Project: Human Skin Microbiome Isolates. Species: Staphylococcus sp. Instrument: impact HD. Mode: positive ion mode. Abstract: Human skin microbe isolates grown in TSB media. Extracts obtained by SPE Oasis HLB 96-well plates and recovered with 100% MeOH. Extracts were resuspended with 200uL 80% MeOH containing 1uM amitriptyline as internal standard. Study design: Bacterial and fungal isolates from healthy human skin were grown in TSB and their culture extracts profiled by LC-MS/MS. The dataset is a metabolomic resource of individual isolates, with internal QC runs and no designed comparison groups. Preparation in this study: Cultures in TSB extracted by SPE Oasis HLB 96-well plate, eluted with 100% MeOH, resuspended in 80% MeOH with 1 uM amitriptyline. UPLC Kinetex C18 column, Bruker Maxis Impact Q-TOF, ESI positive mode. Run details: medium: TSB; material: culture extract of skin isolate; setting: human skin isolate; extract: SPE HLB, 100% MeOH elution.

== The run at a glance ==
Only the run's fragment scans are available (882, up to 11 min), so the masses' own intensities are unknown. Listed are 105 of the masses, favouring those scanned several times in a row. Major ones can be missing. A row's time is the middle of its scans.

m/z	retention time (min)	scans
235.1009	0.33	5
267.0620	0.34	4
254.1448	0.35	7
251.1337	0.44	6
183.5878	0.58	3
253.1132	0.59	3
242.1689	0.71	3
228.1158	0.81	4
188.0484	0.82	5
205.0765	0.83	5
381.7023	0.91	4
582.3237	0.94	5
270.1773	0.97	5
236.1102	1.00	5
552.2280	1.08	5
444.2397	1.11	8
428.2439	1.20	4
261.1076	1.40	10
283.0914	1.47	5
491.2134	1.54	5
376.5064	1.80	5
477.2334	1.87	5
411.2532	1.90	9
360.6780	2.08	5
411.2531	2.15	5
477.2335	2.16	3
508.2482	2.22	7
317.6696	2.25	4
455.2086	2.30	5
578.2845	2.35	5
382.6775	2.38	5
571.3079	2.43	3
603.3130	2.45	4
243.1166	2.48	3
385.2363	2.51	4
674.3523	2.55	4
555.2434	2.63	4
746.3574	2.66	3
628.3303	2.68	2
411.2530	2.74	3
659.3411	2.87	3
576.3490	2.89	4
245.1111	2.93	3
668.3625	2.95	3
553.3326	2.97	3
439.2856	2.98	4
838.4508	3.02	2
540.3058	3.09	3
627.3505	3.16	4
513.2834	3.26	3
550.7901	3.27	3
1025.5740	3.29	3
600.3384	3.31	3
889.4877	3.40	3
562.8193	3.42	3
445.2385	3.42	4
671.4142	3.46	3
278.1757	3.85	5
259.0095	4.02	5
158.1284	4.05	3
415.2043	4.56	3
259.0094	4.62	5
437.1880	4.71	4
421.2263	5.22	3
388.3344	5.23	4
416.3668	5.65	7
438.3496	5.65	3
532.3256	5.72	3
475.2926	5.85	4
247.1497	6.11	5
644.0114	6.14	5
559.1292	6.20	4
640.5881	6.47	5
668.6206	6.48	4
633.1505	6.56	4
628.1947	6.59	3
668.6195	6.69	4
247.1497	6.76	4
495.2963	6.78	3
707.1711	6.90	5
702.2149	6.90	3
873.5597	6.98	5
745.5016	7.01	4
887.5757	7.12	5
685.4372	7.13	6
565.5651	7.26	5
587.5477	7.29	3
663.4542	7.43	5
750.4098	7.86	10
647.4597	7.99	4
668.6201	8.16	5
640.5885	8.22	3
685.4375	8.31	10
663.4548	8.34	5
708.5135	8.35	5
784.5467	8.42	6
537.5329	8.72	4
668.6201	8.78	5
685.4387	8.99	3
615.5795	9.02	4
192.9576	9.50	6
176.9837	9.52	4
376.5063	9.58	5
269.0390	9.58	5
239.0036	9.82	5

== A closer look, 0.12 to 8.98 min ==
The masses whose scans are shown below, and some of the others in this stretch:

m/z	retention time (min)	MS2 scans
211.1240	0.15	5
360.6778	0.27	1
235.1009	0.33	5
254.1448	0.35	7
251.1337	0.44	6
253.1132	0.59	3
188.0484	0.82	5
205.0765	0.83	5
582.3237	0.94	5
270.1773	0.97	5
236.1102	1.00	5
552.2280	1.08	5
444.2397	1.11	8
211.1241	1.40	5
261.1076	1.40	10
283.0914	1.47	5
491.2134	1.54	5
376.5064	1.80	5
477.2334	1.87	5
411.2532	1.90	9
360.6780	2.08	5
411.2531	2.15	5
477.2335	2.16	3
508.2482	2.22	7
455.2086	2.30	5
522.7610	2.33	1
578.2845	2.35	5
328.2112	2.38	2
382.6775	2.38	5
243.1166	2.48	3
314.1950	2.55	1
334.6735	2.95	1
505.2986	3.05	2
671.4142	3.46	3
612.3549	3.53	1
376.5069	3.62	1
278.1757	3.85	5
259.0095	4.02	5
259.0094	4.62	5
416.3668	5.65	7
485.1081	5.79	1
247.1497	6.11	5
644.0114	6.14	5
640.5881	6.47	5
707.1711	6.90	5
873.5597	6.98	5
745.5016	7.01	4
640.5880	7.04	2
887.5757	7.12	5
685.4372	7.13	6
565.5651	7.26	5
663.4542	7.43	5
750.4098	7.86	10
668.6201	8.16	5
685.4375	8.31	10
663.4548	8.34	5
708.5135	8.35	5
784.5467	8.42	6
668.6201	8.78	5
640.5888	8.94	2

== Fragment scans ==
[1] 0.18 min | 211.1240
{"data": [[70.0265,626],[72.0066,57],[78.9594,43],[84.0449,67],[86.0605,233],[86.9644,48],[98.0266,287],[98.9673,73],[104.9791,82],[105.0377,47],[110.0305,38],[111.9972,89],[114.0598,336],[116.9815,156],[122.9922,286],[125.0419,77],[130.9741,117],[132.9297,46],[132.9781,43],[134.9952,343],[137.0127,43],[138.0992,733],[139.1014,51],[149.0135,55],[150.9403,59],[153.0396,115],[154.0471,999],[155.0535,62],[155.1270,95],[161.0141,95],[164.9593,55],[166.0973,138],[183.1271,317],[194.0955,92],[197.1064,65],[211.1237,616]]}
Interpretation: Unassigned.

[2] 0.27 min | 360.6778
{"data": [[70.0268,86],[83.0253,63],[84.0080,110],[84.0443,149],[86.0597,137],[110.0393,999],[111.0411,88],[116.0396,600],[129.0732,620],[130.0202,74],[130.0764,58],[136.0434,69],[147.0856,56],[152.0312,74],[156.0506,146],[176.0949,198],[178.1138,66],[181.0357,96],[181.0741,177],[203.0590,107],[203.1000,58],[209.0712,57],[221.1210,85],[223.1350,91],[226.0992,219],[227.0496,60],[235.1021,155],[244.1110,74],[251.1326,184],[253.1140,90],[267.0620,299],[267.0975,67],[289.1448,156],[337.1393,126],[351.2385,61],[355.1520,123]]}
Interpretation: Small ions: 86.0597 C4H8NO+, 84.0443 C4H6NO+, 84.0080 C3H2NO2+.

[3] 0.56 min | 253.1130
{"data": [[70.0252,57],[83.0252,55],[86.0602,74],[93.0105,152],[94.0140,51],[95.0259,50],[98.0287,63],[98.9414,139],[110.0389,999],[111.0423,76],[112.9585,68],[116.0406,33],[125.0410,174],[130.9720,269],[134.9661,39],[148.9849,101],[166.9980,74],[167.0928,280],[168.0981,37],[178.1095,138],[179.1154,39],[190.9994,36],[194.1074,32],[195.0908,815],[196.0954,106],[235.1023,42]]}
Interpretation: Small ions: 167.0928 C7H11N4O+, 86.0602 C4H8NO+.

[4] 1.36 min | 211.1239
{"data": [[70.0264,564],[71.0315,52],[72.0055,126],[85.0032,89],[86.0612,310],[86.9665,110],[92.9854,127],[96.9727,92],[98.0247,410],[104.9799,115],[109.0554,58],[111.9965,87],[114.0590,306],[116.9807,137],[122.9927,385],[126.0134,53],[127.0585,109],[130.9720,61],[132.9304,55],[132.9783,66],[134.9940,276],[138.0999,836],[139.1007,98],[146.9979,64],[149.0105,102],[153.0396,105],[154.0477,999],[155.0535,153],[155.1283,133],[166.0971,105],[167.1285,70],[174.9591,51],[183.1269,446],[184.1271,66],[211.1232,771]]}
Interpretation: Not annotated.

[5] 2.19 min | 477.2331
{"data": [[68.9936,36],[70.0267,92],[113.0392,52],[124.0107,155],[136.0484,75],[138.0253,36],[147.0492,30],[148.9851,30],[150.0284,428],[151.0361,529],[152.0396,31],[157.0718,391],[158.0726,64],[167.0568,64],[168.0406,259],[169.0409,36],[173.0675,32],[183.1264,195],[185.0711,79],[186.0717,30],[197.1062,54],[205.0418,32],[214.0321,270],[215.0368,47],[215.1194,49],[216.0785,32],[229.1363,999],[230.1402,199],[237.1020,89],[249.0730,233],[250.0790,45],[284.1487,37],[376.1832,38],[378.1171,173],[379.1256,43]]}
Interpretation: Small ions: 168.0406 C6H6N3O3+, 167.0568 C6H7N4O2+.

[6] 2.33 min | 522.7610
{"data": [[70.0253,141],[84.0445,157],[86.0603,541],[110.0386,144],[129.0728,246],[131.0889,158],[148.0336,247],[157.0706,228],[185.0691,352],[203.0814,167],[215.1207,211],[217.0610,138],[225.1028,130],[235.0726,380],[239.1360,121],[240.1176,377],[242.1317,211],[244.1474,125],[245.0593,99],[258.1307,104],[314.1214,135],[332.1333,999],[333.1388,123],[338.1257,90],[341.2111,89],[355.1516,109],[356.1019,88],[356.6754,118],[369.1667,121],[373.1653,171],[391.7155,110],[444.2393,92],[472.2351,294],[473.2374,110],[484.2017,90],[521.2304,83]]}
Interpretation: Small ions: 86.0603 C4H8NO+, 84.0445 C4H6NO+.

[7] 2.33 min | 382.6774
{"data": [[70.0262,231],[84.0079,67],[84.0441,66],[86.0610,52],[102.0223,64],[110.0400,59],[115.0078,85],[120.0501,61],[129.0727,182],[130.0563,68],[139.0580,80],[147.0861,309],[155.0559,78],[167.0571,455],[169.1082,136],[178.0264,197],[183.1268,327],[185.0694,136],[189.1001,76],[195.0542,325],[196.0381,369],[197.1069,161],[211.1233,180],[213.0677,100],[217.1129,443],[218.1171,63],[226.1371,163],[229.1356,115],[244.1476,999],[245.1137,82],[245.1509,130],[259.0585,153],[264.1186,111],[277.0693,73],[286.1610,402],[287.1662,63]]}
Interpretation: Small ions: 169.1082 C7H13N4O+, 84.0441 C4H6NO+, 84.0079 C3H2NO2+.

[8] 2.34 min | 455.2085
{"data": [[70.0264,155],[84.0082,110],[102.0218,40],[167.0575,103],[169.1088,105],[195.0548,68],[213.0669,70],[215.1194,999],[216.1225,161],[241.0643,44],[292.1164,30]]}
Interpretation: Small ions: 169.1088 C7H13N4O+, 84.0082 C3H2NO2+.

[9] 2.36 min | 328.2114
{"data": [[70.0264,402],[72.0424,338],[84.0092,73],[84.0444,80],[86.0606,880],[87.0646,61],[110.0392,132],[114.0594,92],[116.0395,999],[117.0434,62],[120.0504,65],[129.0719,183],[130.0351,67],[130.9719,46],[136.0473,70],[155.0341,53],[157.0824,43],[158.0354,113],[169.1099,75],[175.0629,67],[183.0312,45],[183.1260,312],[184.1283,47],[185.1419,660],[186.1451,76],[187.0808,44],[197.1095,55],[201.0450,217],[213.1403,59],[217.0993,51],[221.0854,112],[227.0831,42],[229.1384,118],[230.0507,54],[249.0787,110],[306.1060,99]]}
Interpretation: Small ions: 155.0341 C7H7O4+, 86.0606 C4H8NO+, 84.0444 C4H6NO+.

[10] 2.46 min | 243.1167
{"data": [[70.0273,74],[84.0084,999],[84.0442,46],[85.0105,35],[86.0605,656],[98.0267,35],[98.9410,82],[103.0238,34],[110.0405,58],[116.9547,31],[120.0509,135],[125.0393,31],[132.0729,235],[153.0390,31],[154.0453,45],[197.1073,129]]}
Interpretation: Ranked ion formulas (unconfirmed): C11H19N2O2S+, score 0.57. The first would be C11H18N2O2S as [M+H]+. Assuming C11H19N2O2S+: assigned ions: 86.0605 C4H8NO+, 84.0442 C4H6NO+, 84.0084 C3H2NO2+.

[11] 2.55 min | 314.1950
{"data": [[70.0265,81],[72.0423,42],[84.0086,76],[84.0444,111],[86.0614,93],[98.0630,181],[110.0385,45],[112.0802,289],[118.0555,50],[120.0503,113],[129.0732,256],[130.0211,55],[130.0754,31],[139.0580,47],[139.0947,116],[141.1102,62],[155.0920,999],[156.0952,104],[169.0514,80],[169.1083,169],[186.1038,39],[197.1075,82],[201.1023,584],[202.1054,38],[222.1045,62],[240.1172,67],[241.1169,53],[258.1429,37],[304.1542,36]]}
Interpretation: Small ions: 169.1083 C7H13N4O+, 84.0444 C4H6NO+.

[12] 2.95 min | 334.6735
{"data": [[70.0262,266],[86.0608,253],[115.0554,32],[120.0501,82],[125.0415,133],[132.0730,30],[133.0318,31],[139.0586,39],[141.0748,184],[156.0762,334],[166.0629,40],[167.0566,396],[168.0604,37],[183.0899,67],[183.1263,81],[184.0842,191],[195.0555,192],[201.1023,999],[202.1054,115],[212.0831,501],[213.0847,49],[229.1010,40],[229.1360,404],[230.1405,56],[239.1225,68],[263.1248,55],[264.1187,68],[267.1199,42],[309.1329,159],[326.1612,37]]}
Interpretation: Unknown.

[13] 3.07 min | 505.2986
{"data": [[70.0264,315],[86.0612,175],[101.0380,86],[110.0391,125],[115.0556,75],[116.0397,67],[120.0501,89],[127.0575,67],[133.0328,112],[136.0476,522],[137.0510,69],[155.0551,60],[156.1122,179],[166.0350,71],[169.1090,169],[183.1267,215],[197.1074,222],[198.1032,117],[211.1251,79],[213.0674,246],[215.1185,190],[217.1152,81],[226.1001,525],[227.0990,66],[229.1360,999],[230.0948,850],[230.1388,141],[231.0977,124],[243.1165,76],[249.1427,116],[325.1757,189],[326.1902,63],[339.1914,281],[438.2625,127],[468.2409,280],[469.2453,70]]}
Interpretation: Small ions: 101.0380 C8H5+.

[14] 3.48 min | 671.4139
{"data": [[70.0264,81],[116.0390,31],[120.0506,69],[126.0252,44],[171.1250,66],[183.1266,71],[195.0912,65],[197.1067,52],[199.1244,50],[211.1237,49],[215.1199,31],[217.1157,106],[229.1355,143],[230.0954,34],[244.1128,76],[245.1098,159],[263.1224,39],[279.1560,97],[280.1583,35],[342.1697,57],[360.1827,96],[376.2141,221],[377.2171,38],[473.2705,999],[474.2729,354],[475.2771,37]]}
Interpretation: Ion formula probably C35H55N6O7+. This spectrum alone may not be enough to confirm it.
Annotated peaks: 195.0912 C13H11N2+; 197.1067 C13H13N2+; 211.1237 C14H15N2+; 245.1098 C5H17N4O7+; 342.1697 C20H24NO4+; 360.1827 C21H22N5O+; 376.2141 C22H26N5O+; 473.2705 C20H37N6O7+

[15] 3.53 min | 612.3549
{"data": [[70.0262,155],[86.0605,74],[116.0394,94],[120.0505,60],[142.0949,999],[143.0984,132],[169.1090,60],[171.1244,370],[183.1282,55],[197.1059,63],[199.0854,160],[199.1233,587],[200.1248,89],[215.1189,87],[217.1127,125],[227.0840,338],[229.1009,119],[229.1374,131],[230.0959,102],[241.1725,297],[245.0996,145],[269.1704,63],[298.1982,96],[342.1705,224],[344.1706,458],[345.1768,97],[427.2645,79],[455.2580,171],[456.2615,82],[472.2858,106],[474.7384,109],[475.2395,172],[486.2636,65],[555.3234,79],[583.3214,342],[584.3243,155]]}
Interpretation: Small ions: 171.1244 C7H15N4O+, 86.0605 C4H8NO+.

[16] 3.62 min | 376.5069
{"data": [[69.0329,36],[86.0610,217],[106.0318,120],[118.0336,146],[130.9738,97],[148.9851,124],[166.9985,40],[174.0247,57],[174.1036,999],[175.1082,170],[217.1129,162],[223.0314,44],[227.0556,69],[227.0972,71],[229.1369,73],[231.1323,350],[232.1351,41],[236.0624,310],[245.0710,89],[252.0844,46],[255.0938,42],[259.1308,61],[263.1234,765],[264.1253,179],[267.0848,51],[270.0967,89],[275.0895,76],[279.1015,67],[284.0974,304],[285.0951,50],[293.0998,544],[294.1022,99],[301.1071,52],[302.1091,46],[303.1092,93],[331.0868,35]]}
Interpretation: Reads as inorganic or metal-containing ion. This scan alone may not settle the call.

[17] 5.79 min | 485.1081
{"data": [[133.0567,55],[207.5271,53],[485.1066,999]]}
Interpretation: Reads as siloxane background ion. This scan alone may not settle the call.

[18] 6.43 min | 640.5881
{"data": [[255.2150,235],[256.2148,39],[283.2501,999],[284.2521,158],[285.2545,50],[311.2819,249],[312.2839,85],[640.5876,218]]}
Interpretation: Ion formula probably C39H78NO5+.

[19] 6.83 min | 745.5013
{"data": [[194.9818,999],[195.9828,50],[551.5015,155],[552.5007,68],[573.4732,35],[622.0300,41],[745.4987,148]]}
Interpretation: Ion formula probably C38H75NaO10P+.

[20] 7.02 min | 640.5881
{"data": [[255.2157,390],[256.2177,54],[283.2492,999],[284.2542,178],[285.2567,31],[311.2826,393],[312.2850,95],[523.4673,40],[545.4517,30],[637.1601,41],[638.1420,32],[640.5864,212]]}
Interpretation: Ion formula probably C39H78NO5+.

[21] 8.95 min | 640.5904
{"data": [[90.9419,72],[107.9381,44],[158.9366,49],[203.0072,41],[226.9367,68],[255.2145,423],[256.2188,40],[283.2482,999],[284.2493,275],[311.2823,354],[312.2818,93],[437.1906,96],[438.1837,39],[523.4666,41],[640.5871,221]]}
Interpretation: Ion formula probably C39H78NO5+.

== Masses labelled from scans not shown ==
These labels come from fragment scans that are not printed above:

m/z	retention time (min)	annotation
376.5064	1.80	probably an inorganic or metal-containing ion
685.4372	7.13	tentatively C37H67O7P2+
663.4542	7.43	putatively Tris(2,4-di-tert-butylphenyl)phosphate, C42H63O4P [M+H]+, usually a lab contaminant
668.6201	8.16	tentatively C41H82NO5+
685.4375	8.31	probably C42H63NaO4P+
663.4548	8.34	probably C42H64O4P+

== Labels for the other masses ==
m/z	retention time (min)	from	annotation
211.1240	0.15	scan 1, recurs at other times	unknown (perhaps background, or a peak's tail)
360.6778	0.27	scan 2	unknown
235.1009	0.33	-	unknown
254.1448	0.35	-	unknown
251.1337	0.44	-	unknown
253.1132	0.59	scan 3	unknown
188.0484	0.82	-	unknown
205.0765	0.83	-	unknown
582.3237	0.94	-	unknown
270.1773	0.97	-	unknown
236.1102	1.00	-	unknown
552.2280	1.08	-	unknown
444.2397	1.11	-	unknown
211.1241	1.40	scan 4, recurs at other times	unknown (perhaps background, or a peak's tail)
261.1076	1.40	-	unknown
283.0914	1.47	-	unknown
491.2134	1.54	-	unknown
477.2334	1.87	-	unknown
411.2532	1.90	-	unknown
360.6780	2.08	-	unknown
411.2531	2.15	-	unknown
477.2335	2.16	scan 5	unknown
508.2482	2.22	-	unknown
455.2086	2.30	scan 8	unknown
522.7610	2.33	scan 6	unknown
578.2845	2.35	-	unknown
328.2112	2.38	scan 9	unknown
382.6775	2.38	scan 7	unknown
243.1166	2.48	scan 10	unknown
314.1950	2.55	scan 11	unknown
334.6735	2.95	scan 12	unknown
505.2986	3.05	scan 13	unknown
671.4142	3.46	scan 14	tentatively C35H55N6O7+
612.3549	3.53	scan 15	unknown
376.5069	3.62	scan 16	probably an inorganic or metal-containing ion
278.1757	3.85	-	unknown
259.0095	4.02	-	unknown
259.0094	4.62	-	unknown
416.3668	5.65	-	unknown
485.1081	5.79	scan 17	probably a siloxane background ion
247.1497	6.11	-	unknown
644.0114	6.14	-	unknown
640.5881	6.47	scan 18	tentatively C39H78NO5+
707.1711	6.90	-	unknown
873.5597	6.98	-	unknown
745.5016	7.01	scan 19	tentatively C38H75NaO10P+
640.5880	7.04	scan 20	tentatively C39H78NO5+
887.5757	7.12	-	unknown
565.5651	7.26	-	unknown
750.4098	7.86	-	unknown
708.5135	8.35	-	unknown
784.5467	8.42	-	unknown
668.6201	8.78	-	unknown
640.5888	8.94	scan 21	tentatively C39H78NO5+